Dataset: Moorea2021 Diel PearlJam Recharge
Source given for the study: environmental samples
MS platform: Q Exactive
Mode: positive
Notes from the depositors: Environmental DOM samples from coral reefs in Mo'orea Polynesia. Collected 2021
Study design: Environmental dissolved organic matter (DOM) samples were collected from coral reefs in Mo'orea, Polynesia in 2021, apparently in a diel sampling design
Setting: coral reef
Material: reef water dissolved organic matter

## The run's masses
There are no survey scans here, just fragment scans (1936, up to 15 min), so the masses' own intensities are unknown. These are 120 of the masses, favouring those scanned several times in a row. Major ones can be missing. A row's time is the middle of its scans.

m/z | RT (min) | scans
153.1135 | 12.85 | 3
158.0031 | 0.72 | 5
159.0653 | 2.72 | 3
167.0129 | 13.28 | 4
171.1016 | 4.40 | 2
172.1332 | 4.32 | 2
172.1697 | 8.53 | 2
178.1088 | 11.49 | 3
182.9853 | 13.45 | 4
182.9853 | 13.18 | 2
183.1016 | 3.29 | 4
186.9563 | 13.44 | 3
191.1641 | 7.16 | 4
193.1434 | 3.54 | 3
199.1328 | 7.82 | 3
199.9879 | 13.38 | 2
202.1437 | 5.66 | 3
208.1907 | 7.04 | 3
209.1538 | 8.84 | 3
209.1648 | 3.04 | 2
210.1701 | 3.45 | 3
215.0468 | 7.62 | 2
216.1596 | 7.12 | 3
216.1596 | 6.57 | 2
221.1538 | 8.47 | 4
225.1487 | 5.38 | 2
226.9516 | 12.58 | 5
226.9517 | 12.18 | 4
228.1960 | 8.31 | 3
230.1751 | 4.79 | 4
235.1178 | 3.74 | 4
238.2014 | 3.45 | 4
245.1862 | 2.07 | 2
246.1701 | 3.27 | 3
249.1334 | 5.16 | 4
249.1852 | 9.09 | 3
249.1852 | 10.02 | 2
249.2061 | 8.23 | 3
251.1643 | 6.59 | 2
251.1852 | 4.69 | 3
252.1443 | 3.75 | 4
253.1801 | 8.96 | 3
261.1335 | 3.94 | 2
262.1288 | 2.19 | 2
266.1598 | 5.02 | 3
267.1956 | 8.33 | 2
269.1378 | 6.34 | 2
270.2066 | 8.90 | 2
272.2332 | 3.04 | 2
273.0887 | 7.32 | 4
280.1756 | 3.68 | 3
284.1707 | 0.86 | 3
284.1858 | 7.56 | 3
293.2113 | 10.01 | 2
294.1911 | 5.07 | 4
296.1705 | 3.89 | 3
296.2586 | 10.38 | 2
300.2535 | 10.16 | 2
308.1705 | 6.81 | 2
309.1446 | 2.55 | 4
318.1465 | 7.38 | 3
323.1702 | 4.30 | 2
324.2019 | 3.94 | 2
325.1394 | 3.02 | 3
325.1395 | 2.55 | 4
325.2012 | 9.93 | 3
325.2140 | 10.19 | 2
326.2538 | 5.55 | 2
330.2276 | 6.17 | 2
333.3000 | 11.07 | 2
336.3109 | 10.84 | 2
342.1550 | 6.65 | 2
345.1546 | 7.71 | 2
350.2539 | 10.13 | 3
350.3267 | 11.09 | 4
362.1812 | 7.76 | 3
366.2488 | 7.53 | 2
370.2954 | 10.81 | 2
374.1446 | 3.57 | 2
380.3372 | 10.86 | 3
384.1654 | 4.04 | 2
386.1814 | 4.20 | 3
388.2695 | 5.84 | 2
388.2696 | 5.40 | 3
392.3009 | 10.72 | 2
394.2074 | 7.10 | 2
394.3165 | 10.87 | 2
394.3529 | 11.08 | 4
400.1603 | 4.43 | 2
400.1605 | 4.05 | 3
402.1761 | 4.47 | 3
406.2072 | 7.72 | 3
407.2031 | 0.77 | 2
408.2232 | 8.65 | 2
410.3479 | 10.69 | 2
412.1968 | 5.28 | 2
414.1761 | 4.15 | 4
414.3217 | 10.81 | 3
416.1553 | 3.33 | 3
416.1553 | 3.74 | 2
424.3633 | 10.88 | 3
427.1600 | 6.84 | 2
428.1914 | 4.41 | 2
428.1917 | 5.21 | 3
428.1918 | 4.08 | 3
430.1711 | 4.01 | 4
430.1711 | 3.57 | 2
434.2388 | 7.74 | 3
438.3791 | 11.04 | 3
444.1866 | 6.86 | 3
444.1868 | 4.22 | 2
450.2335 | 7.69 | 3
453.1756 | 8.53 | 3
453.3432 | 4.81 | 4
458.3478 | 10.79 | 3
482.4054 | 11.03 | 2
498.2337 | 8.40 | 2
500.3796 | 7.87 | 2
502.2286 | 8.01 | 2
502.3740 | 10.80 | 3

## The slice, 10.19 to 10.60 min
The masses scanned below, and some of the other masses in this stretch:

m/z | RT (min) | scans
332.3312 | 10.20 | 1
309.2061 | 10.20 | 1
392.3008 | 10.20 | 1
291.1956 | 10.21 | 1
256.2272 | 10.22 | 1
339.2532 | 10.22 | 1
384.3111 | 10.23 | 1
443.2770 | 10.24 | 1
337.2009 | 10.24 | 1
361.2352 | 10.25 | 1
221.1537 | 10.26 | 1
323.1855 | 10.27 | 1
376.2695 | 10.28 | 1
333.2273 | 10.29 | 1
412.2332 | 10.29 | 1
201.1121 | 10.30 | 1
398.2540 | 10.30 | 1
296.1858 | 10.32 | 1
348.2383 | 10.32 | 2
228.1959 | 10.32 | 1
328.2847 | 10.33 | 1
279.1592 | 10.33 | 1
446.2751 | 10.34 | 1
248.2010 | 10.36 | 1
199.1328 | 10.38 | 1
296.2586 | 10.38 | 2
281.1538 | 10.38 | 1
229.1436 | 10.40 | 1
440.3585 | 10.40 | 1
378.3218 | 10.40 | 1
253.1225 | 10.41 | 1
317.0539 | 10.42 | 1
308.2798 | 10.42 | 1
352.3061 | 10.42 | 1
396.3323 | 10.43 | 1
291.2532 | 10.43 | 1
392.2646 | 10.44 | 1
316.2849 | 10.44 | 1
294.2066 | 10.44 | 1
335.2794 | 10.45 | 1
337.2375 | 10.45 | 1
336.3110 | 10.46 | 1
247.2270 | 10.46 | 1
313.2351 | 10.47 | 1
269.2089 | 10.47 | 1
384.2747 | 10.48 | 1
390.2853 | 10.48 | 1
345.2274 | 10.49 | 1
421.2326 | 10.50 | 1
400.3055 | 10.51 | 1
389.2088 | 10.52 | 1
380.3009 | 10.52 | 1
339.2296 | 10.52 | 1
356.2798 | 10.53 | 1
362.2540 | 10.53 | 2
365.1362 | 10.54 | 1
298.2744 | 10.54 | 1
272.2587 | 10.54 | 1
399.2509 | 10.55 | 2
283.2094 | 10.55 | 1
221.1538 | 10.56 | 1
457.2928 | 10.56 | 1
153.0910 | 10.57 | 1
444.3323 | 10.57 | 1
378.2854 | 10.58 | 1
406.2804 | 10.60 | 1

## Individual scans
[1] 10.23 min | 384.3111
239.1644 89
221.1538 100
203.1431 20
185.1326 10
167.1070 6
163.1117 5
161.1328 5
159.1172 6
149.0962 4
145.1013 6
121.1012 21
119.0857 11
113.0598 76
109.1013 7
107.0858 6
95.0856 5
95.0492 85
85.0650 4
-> Candidate ion formulas, none certain: C22H42NO4+, score 0.72. Top candidate: [M+H]+ of C22H41NO4. Under C22H42NO4+: assigned ions: 239.1644 C14H23O3+, 203.1431 C14H19O+, 185.1326 C14H17+, 167.1070 C10H15O2+, 163.1117 C11H15O+, 161.1328 C12H17+, 159.1172 C12H15+, 149.0962 C10H13O+, 145.1013 C11H13+, 121.1012 C9H13+, 119.0857 C9H11+, 113.0598 C6H9O2+, 109.1013 C8H13+, 107.0858 C8H11+, 95.0856 C7H11+, 95.0492 C6H7O+, 85.0650 C5H9O+.

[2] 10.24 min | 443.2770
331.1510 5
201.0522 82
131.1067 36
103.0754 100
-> Ion formula probably C20H44O8P+.
Peaks: 103.0754 C5H11O2+ | 131.1067 C7H15O2+ | 201.0522 C5H14O6P+ | 331.1510 C12H28O8P+ (loss of C8H16)

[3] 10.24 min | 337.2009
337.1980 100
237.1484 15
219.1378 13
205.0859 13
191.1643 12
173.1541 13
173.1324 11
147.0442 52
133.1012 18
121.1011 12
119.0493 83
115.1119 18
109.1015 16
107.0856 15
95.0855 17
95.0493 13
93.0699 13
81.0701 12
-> Candidate ion formulas, none certain: C19H29O5+, score 0.85. Under C19H29O5+: fragments: 237.1484 C14H21O3+, 219.1378 C14H19O2+, 205.0859 C12H13O3+, 191.1643 C10H23O3+, 173.1541 C10H21O2+, 173.1324 C13H17+, 147.0442 C9H7O2+, 133.1012 C10H13+, 121.1011 C9H13+, 119.0493 C8H7O+, 115.1119 C7H15O+, 109.1015 C8H13+, 107.0856 C8H11+, 95.0855 C7H11+, 95.0493 C6H7O+, 93.0699 C7H9+, 81.0701 C6H9+.

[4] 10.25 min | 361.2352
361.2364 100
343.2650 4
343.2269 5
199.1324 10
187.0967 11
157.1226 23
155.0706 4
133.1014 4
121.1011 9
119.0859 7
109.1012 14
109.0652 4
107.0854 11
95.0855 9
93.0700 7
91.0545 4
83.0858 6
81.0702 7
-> Ion formula probably C20H34NaO4+.
Peaks: 81.0702 C6H9+ | 83.0858 C6H11+ | 91.0545 C7H7+ | 93.0700 C7H9+ | 95.0855 C7H11+ | 107.0854 C8H11+ | 109.0652 C7H9O+ | 109.1012 C8H13+ | 119.0859 C9H11+ | 121.1011 C9H13+ | 133.1014 C10H13+ | 155.0706 C8H11O3+ | 157.1226 C9H17O2+ | 187.0967 C9H15O4+ (loss of C11H19Na) | 199.1324 C11H19O3+ (loss of C9H15NaO) | 361.2364 C20H34NaO4+ (precursor)

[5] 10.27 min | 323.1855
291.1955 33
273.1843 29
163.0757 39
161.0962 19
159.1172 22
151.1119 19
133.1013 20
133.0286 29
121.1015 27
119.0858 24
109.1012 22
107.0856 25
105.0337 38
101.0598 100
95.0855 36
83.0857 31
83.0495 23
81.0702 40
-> Ion formula probably C18H27O5+. A better scan would help confirm this.
Peaks: 81.0702 C6H9+ | 83.0495 C5H7O+ | 83.0857 C6H11+ | 95.0855 C7H11+ | 101.0598 C5H9O2+ | 105.0337 C7H5O+ | 107.0856 C8H11+ | 109.1012 C8H13+ | 119.0858 C9H11+ | 121.1015 C9H13+ | 133.0286 C8H5O2+ (loss of C10H22O3) | 133.1013 C10H13+ (loss of C8H14O5) | 151.1119 C10H15O+ (loss of C8H12O4) | 159.1172 C12H15+ (loss of C6H12O5) | 161.0962 C11H13O+ (loss of C7H14O4) | 163.0757 C10H11O2+ (loss of C8H16O3)

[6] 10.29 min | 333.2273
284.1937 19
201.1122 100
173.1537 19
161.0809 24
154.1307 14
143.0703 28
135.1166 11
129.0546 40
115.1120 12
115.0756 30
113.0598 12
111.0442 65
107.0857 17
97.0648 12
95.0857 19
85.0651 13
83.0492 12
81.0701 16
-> Likely formula C17H32O6 ([M+H]+, ion C17H33O6+).
Peaks: 81.0701 C6H9+ | 83.0492 C5H7O+ | 85.0651 C5H9O+ | 95.0857 C7H11+ | 97.0648 C6H9O+ | 107.0857 C8H11+ | 111.0442 C6H7O2+ | 113.0598 C6H9O2+ | 115.0756 C6H11O2+ | 115.1120 C7H15O+ | 129.0546 C6H9O3+ | 135.1166 C10H15+ | 143.0703 C7H11O3+ (loss of C10H22O3) | 161.0809 C7H13O4+ (loss of C10H20O2) | 173.1537 C10H21O2+ (loss of C7H12O4) | 201.1122 C10H17O4+ (loss of C7H16O2)

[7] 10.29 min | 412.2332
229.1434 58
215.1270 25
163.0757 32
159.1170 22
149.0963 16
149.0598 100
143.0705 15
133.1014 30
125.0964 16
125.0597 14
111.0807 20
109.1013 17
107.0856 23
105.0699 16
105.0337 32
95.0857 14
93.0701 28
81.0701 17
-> Likely formula C21H30O7 ([M+NH4]+, ion C21H34NO7+).
Peaks: 81.0701 C6H9+ | 93.0701 C7H9+ | 95.0857 C7H11+ | 105.0337 C7H5O+ | 105.0699 C8H9+ | 107.0856 C8H11+ | 109.1013 C8H13+ | 111.0807 C7H11O+ | 125.0597 C7H9O2+ | 125.0964 C8H13O+ | 133.1014 C10H13+ | 143.0705 C7H11O3+ | 149.0598 C9H9O2+ | 149.0963 C10H13O+ | 159.1170 C12H15+ | 163.0757 C10H11O2+ | 229.1434 C12H21O4+ (loss of C9H13NO3)

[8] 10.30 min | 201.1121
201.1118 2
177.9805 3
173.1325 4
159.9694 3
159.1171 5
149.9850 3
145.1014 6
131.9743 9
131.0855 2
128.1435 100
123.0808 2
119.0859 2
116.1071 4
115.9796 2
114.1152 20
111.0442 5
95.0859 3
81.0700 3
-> Ion formula probably C10H17O4+. May be an in-source fragment. Much of the strong signal is not assigned to this ion.

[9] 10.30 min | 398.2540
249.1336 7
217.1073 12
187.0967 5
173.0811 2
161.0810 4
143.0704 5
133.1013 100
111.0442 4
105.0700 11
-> The ion is C21H36NO6+.
Peaks: 105.0700 C8H9+ | 111.0442 C6H7O2+ | 133.1013 C10H13+ | 143.0704 C7H11O3+ | 161.0810 C7H13O4+ | 187.0967 C9H15O4+ | 217.1073 C10H17O5+ (loss of C11H19NO) | 249.1336 C11H21O6+ (loss of C10H15N)

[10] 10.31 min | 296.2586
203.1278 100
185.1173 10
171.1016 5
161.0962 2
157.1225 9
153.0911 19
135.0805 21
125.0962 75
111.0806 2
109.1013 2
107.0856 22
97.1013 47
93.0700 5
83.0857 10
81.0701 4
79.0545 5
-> The ion is C18H34NO2+.
Peaks: 79.0545 C6H7+ | 83.0857 C6H11+ | 93.0700 C7H9+ | 97.1013 C7H13+ (loss of C11H21NO2) | 107.0856 C8H11+ (loss of C10H23NO2) | 125.0962 C8H13O+ (loss of C10H21NO) | 135.0805 C9H11O+ | 153.0911 C9H13O2+ (loss of C9H21N) | 157.1225 C9H17O2+ (loss of C9H17N)

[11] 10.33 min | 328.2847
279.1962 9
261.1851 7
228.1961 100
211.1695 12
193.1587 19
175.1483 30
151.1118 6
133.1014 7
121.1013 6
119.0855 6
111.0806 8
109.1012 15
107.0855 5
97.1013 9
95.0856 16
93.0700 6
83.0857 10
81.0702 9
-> The ion is C19H38NO3+. A better scan would help confirm this.
Peaks: 81.0702 C6H9+ | 83.0857 C6H11+ | 93.0700 C7H9+ | 95.0856 C7H11+ | 97.1013 C7H13+ | 107.0855 C8H11+ | 109.1012 C8H13+ | 111.0806 C7H11O+ | 119.0855 C9H11+ | 121.1013 C9H13+ | 133.1014 C10H13+ | 151.1118 C10H15O+ | 175.1483 C13H19+ | 211.1695 C13H23O2+ (loss of C6H15NO) | 228.1961 C13H26NO2+ (loss of C6H12O)

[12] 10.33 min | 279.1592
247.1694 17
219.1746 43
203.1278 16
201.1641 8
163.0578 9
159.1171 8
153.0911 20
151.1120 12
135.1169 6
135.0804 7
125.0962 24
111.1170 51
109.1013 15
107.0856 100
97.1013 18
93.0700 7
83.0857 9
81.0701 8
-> [M+H]+ of C16H22O4; a weak lead is 1-O-methyl 9-O-phenyl nonanedioate, COC(=O)CCCCCCCC(=O)Oc1ccccc1 or something close to it.
Structure candidates for C16H22O4 [M+H]+, most likely first: 1-O-methyl 9-O-phenyl nonanedioate, COC(=O)CCCCCCCC(=O)Oc1ccccc1 30% | something else 70%
Peaks: 81.0701 C6H9+ (loss of C10H14O4) | 83.0857 C6H11+ (loss of C10H12O4) | 93.0700 C7H9+ (loss of C9H14O4) | 97.1013 C7H13+ (loss of C9H10O4) | 107.0856 C8H11+ (loss of C8H12O4) | 109.1013 C8H13+ (loss of C8H10O4) | 111.1170 C8H15+ (loss of C8H8O4) | 125.0962 C8H13O+ (loss of C8H10O3) | 135.0804 C9H11O+ (loss of C7H12O3) | 135.1169 C10H15+ (loss of C6H8O4) | 151.1120 C10H15O+ (loss of C6H8O3) | 153.0911 C9H13O2+ (loss of C7H10O2) | 159.1171 C12H15+ (loss of C4H8O4) | 201.1641 C15H21+ (loss of CH2O4) | 203.1278 C10H19O4+ (loss of C6H4)

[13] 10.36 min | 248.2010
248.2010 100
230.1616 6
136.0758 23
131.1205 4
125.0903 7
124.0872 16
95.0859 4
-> Ion formula probably C16H26NO+.

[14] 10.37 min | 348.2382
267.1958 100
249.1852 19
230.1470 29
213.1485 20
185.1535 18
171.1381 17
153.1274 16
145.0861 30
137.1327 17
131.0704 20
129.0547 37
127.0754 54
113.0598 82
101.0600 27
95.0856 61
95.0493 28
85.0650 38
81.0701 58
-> Likely formula C17H30O6 ([M+NH4]+, ion C17H34NO6+).
Peaks: 81.0701 C6H9+ | 85.0650 C5H9O+ | 95.0493 C6H7O+ | 95.0856 C7H11+ | 101.0600 C5H9O2+ | 113.0598 C6H9O2+ | 127.0754 C7H11O2+ | 129.0547 C6H9O3+ | 131.0704 C6H11O3+ | 137.1327 C10H17+ | 145.0861 C7H13O3+ | 153.1274 C10H17O+ (loss of C7H17NO5) | 171.1381 C10H19O2+ (loss of C7H15NO4) | 185.1535 C11H21O2+ (loss of C6H13NO4) | 213.1485 C12H21O3+ (loss of C5H13NO3) | 249.1852 C16H25O2+ | 267.1958 C16H27O3+

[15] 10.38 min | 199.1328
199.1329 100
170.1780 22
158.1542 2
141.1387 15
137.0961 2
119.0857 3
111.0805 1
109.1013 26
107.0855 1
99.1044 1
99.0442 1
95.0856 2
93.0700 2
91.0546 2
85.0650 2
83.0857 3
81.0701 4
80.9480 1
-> Ion formula probably C11H19O3+.

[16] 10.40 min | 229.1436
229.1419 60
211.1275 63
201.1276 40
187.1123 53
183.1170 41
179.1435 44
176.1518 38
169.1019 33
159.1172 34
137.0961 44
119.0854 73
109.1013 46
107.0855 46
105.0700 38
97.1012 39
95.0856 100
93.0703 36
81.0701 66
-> Likely formula C12H20O4 ([M+H]+, ion C12H21O4+).
Peaks: 81.0701 C6H9+ (loss of C6H12O4) | 93.0703 C7H9+ (loss of C5H12O4) | 95.0856 C7H11+ (loss of C5H10O4) | 97.1012 C7H13+ (loss of C5H8O4) | 105.0700 C8H9+ | 107.0855 C8H11+ (loss of C4H10O4) | 109.1013 C8H13+ (loss of C4H8O4) | 119.0854 C9H11+ | 137.0961 C9H13O+ (loss of C3H8O3) | 229.1419 C12H21O4+ (precursor)

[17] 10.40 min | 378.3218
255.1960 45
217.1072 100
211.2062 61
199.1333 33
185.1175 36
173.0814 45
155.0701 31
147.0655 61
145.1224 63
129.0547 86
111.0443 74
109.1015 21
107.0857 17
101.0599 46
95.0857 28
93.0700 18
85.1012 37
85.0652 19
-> Small ions: 173.0814 C8H13O4+, 155.0701 C8H11O3+, 147.0655 C6H11O4+, 145.1224 C8H17O2+, 129.0547 C6H9O3+, 111.0443 C6H7O2+, 109.1015 C8H13+, 107.0857 C8H11+, 101.0599 C5H9O2+, 95.0857 C7H11+, 93.0700 C7H9+, 85.1012 C6H13+, 85.0652 C5H9O+.

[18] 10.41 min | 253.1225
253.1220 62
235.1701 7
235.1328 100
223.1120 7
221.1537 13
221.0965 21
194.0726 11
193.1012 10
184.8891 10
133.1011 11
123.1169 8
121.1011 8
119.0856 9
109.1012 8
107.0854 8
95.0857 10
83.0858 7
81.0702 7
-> The ion is C17H17O2+. A better scan would help confirm this.

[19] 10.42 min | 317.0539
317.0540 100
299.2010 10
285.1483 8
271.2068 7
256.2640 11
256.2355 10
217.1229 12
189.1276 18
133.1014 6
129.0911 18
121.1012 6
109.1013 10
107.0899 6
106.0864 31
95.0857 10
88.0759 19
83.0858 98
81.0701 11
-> Small ions: 129.0911 C7H13O2+, 109.1013 C8H13+, 106.0864 C4H12NO2+, 95.0857 C7H11+, 88.0759 C4H10NO+, 83.0858 C6H11+, 81.0701 C6H9+. Candidate ion formulas, none certain: C12H14ClN2O6+, score 0.22.

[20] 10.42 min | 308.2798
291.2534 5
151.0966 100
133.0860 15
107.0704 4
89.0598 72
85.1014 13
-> [M+NH4]+ of C16H34O4; a weak lead is 2-[2-(2-decoxyethoxy)ethoxy]ethanol, CCCCCCCCCCOCCOCCOCCO or something close to it. Class: Organooxygen compounds.
Peaks: 85.1014 C6H13+ | 107.0704 C4H11O3+ | 151.0966 C6H15O4+ (loss of C10H23N) | 291.2534 C16H35O4+ (loss of NH3)

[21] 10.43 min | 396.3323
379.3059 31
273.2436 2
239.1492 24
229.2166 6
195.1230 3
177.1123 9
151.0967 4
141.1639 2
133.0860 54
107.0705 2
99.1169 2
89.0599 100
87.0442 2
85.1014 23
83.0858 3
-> [M+NH4]+ of C20H42O6; a weak lead is 2-[2-[2-[2-(2-decoxyethoxy)ethoxy]ethoxy]ethoxy]ethanol, CCCCCCCCCCOCCOCCOCCOCCOCCO or something close to it. Class: Organooxygen compounds.
Peaks: 85.1014 C6H13+ | 89.0599 C4H9O2+ | 133.0860 C6H13O3+ | 151.0967 C6H15O4+ | 177.1123 C8H17O4+ | 239.1492 C10H23O6+ (loss of C10H23N) | 379.3059 C20H43O6+ (loss of NH3)

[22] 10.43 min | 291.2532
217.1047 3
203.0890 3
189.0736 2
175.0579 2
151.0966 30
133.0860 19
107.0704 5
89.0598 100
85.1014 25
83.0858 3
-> Appears at about the same time as scan 20, and together they fit one molecule, C16H34O4, as [M+NH4]+ there and [M+H]+ here. [M+H]+ of C16H34O4; a weak lead is 2-[2-(2-decoxyethoxy)ethoxy]ethanol, CCCCCCCCCCOCCOCCOCCO or something close to it. Class: Organooxygen compounds.
Peaks: 85.1014 C6H13+ | 107.0704 C4H11O3+ (loss of C12H24O) | 151.0966 C6H15O4+ (loss of C10H20)

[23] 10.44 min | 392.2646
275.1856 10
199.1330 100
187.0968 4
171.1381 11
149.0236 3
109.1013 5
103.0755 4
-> Ion formula probably C19H38NO7+. A better scan would help confirm this.
Peaks: 109.1013 C8H13+ | 171.1381 C10H19O2+ | 187.0968 C9H15O4+ | 199.1330 C11H19O3+ (loss of C8H19NO4) | 275.1856 C14H27O5+ (loss of C5H11NO2)

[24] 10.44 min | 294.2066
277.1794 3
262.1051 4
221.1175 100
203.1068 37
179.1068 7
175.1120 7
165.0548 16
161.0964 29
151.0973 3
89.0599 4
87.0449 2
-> The ion is C17H28NO3+.
Peaks: 161.0964 C11H13O+ (loss of C6H15NO2) | 165.0548 C9H9O3+ (loss of C8H19N) | 175.1120 C12H15O+ (loss of C5H13NO2) | 179.1068 C11H15O2+ (loss of C6H13NO) | 221.1175 C13H17O3+ (loss of C4H11N)

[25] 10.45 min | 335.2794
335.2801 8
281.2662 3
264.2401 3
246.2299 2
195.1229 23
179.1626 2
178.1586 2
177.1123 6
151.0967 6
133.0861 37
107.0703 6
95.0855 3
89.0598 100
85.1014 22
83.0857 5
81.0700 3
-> Likely formula C18H38O5 ([M+H]+, ion C18H39O5+). Class: Organooxygen compounds.
Peaks: 83.0857 C6H11+ | 85.1014 C6H13+ | 107.0703 C4H11O3+ | 151.0967 C6H15O4+ (loss of C12H24O) | 195.1229 C8H19O5+ (loss of C10H20) | 335.2801 C18H39O5+ (precursor)

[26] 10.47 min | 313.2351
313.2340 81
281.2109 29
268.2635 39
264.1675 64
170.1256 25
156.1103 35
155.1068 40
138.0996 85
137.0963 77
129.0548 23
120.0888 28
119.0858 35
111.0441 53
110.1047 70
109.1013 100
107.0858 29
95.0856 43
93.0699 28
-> Appears at about the same time as scan 20, and together they fit one molecule, C16H34O4, as [M+NH4]+ there and [M+Na]+ here. So this ion is probably C16H34NaO4+.
Peaks: 93.0699 C7H9+ | 95.0856 C7H11+ | 107.0858 C8H11+ | 109.1013 C8H13+ | 119.0858 C9H11+ | 137.0963 C9H13O+ | 155.1068 C9H15O2+ | 313.2340 C16H34NaO4+ (precursor)

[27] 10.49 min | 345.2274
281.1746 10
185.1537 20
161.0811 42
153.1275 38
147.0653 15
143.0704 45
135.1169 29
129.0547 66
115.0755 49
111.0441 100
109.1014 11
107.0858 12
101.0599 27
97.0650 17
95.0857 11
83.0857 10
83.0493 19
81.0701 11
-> Likely formula C18H32O6 ([M+H]+, ion C18H33O6+). Class: Fatty Acyls.
Peaks: 81.0701 C6H9+ | 83.0493 C5H7O+ | 83.0857 C6H11+ | 95.0857 C7H11+ | 97.0650 C6H9O+ | 101.0599 C5H9O2+ | 107.0858 C8H11+ | 109.1014 C8H13+ | 111.0441 C6H7O2+ | 115.0755 C6H11O2+ | 129.0547 C6H9O3+ | 135.1169 C10H15+ | 143.0704 C7H11O3+ | 147.0653 C6H11O4+ (loss of C12H22O2) | 153.1275 C10H17O+ (loss of C8H16O5) | 161.0811 C7H13O4+ (loss of C11H20O2) | 185.1537 C11H21O2+ (loss of C7H12O4) | 281.1746 C16H25O4+

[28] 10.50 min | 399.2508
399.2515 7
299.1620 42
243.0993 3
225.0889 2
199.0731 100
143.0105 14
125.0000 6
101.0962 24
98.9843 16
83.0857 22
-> Neutral formula C18H39O7P ([M+H]+); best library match Tri(butoxyethyl)phosphate, SMILES CCCCOCCOP(=O)(OCCOCCCC)OCCOCCCC. (Organic acids and derivatives / Organic phosphoric acids and derivatives).
Peaks: 83.0857 C6H11+ | 98.9843 H4O4P+ | 101.0962 C6H13O+ | 125.0000 C2H6O4P+ | 143.0105 C2H8O5P+ | 199.0731 C6H16O5P+ | 225.0889 C8H18O5P+ (loss of C10H22O2) | 243.0993 C8H20O6P+ (loss of C10H20O) | 299.1620 C12H28O6P+ (loss of C6H12O) | 399.2515 C18H40O7P+ (precursor)

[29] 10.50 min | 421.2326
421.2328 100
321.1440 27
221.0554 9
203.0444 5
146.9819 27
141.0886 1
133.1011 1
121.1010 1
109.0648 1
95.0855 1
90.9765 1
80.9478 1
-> Elutes with scan 28, and the two masses fit one molecule, C18H39O7P, as [M+H]+ there and [M+Na]+ here. The ion is then C18H39NaO7P+.
Structure candidates for C18H39O7P [M+Na]+, most likely first: Tri(butoxyethyl)phosphate, CCCCOCCOP(=O)(OCCOCCCC)OCCOCCCC 17% | something else 83%
Peaks: 141.0886 C6H14NaO2+ | 146.9819 C2H5NaO4P+ | 203.0444 C6H13NaO4P+ | 221.0554 C6H15NaO5P+ | 321.1440 C12H27NaO6P+ (loss of C6H12O) | 421.2328 C18H39NaO7P+ (precursor)

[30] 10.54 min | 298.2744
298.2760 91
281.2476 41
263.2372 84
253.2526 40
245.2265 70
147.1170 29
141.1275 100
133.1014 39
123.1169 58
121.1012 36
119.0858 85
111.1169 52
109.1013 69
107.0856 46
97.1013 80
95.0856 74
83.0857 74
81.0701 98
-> The ion is C18H36NO2+. Class: Fatty Acyls.
Peaks: 81.0701 C6H9+ | 83.0857 C6H11+ | 95.0856 C7H11+ | 97.1013 C7H13+ | 107.0856 C8H11+ | 109.1013 C8H13+ (loss of C10H23NO2) | 111.1169 C8H15+ (loss of C10H21NO2) | 119.0858 C9H11+ | 121.1012 C9H13+ | 123.1169 C9H15+ (loss of C9H21NO2) | 133.1014 C10H13+ | 141.1275 C9H17O+ (loss of C9H19NO) | 147.1170 C11H15+ | 245.2265 C18H29+ (loss of 2 H2O + NH3) | 253.2526 C17H33O+ (loss of CH3NO) | 263.2372 C18H31O+ (loss of H2O + NH3) | 281.2476 C18H33O2+ (loss of NH3) | 298.2760 C18H36NO2+ (precursor)

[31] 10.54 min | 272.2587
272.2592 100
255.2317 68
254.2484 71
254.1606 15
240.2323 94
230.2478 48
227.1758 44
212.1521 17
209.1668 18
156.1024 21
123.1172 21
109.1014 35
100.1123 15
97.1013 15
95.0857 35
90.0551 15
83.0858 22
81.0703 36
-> Likely formula C16H33NO2 ([M+H]+, ion C16H34NO2+). Class: Organonitrogen compounds.
Structure candidates for C16H33NO2 [M+H]+, most likely first: Myristoyl Ethanolamide, CCCCCCCCCCCCCC(=O)NCCO 11% | something else 89%
Peaks: 81.0703 C6H9+ | 83.0858 C6H11+ (loss of C10H23NO2) | 90.0551 C3H8NO2+ (loss of C13H26) | 95.0857 C7H11+ | 97.1013 C7H13+ (loss of C9H21NO2) | 100.1123 C6H14N+ (loss of C10H20O2) | 109.1014 C8H13+ | 123.1172 C9H15+ | 230.2478 C14H32NO+ (loss of C2H2O) | 240.2323 C15H30NO+ (loss of CH4O) | 254.2484 C16H32NO+ (loss of H2O) | 255.2317 C16H31O2+ (loss of NH3) | 272.2592 C16H34NO2+ (precursor)

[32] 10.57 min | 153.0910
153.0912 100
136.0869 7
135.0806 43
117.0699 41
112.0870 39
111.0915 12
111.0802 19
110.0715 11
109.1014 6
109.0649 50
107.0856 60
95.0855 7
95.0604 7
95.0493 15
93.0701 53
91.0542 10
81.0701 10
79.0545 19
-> The ion is C9H13O2+.
Peaks: 79.0545 C6H7+ (loss of C3H6O2) | 81.0701 C6H9+ (loss of C3H4O2) | 91.0542 C7H7+ (loss of C2H6O2) | 93.0701 C7H9+ (loss of C2H4O2) | 95.0493 C6H7O+ (loss of C3H6O) | 95.0855 C7H11+ (loss of C2H2O2) | 107.0856 C8H11+ (loss of CH2O2) | 109.0649 C7H9O+ (loss of C2H4O) | 109.1014 C8H13+ (loss of CO2) | 111.0802 C7H11O+ (loss of C2H2O) | 117.0699 C9H9+ (loss of 2 H2O) | 135.0806 C9H11O+ (loss of H2O) | 153.0912 C9H13O2+ (precursor)

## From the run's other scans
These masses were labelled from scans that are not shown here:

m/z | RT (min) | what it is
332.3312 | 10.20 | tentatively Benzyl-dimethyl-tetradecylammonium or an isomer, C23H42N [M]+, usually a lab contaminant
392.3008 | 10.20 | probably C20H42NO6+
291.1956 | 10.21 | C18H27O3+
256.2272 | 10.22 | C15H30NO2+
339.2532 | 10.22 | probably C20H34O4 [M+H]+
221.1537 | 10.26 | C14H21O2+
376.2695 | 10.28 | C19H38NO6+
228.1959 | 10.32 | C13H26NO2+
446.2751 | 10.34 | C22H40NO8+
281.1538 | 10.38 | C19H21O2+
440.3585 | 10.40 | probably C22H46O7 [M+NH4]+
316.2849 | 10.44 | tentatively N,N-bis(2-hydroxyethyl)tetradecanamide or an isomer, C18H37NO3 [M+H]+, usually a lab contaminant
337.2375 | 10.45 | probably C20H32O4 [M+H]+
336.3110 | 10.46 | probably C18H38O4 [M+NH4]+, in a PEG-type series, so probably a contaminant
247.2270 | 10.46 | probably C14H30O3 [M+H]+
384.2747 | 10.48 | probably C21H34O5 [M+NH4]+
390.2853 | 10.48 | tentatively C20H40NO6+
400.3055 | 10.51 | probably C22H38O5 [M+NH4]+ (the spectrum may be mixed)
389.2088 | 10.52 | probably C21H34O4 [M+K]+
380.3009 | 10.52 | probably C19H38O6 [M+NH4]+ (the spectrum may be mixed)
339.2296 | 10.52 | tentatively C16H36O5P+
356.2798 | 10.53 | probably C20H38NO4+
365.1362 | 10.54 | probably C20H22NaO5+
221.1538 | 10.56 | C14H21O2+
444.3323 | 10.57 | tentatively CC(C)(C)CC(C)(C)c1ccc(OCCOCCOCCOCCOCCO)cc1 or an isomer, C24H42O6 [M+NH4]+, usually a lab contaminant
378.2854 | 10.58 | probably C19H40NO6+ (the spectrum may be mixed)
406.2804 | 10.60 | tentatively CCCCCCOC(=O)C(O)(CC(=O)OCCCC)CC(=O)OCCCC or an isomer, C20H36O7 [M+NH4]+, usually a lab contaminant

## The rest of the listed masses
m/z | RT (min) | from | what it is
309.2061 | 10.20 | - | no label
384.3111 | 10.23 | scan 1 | no label
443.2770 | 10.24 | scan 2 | tentatively C20H44O8P+
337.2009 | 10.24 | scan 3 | no label
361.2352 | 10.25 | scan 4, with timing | probably [M+Na]+ of the molecule that gives 339.2532 (C20H34O4)
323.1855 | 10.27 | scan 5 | tentatively C18H27O5+
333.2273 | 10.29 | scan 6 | probably C17H32O6 [M+H]+
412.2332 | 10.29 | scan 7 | probably C21H30O7 [M+NH4]+
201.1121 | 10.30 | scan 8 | tentatively C10H17O4+ (the spectrum may be mixed)
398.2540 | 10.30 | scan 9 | C21H36NO6+
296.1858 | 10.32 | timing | probably [M+NH4]+ of the molecule that gives 279.1592 (tentatively 1-O-methyl 9-O-phenyl nonanedioate or an isomer)
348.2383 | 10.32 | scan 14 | probably C17H30O6 [M+NH4]+
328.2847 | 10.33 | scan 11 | probably C19H38NO3+
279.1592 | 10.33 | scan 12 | tentatively 1-O-methyl 9-O-phenyl nonanedioate or an isomer, C16H22O4 [M+H]+
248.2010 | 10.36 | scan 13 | tentatively C16H26NO+
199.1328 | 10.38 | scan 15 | tentatively C11H19O3+
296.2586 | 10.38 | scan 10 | C18H34NO2+
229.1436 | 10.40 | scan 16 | probably C12H20O4 [M+H]+
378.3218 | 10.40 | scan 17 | no label
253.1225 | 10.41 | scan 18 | probably C17H17O2+
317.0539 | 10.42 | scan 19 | no label
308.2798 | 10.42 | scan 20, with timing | probably [M+NH4]+ of the molecule that gives 291.2532 (tentatively 2-[2-(2-decoxyethoxy)ethoxy]ethanol or an isomer), usually a lab contaminant
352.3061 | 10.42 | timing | probably [M+NH4]+ of the molecule that gives 335.2794 (C18H38O5)
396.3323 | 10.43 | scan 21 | tentatively 2-[2-[2-[2-(2-decoxyethoxy)ethoxy]ethoxy]ethoxy]ethanol or an isomer, C20H42O6 [M+NH4]+, usually a lab contaminant
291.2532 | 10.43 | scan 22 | tentatively 2-[2-(2-decoxyethoxy)ethoxy]ethanol or an isomer, C16H34O4 [M+H]+, usually a lab contaminant
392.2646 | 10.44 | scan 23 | tentatively C19H38NO7+
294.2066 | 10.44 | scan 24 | C17H28NO3+
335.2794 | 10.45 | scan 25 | probably C18H38O5 [M+H]+
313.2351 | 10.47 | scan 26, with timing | probably [M+Na]+ of the molecule that gives 291.2532 (tentatively 2-[2-(2-decoxyethoxy)ethoxy]ethanol or an isomer), usually a lab contaminant
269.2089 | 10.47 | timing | probably [M+Na]+ of the molecule that gives 247.2270 (C14H30O3)
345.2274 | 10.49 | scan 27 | probably C18H32O6 [M+H]+
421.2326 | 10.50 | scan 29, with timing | probably [M+Na]+ of the molecule that gives 399.2509 (putatively Tri(butoxyethyl)phosphate), usually a lab contaminant
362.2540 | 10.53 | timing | probably [M+NH4]+ of the molecule that gives 345.2274 (C18H32O6)
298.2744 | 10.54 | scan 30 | C18H36NO2+
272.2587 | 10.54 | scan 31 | probably C16H33NO2 [M+H]+
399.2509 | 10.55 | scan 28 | putatively Tri(butoxyethyl)phosphate, C18H39O7P [M+H]+, usually a lab contaminant
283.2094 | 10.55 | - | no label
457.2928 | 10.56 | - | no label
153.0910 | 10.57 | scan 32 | C9H13O2+

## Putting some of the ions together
- At 10.22 min, 2 masses probably come from one molecule, C20H34O4: 339.2532 [M+H]+ and 361.2352 [M+Na]+.
- At 10.33 min, 2 masses probably come from one molecule, tentatively 1-O-methyl 9-O-phenyl nonanedioate or an isomer (C16H22O4): 279.1592 [M+H]+ and 296.1858 [M+NH4]+.
- At 10.43 min, 3 masses probably come from one molecule, tentatively 2-[2-(2-decoxyethoxy)ethoxy]ethanol or an isomer (C16H34O4), usually a lab contaminant: 291.2532 [M+H]+, 313.2351 [M+Na]+ and 308.2798 [M+NH4]+.
- At 10.45 min, 2 masses probably come from one molecule, C18H38O5: 335.2794 [M+H]+ and 352.3061 [M+NH4]+.
- At 10.46 min, 2 masses probably come from one molecule, C14H30O3: 247.2270 [M+H]+ and 269.2089 [M+Na]+.
- At 10.49 min, 2 masses probably come from one molecule, C18H32O6: 345.2274 [M+H]+ and 362.2540 [M+NH4]+.
- At 10.55 min, 2 masses probably come from one molecule, putatively Tri(butoxyethyl)phosphate (C18H39O7P), usually a lab contaminant: 399.2509 [M+H]+ and 421.2326 [M+Na]+.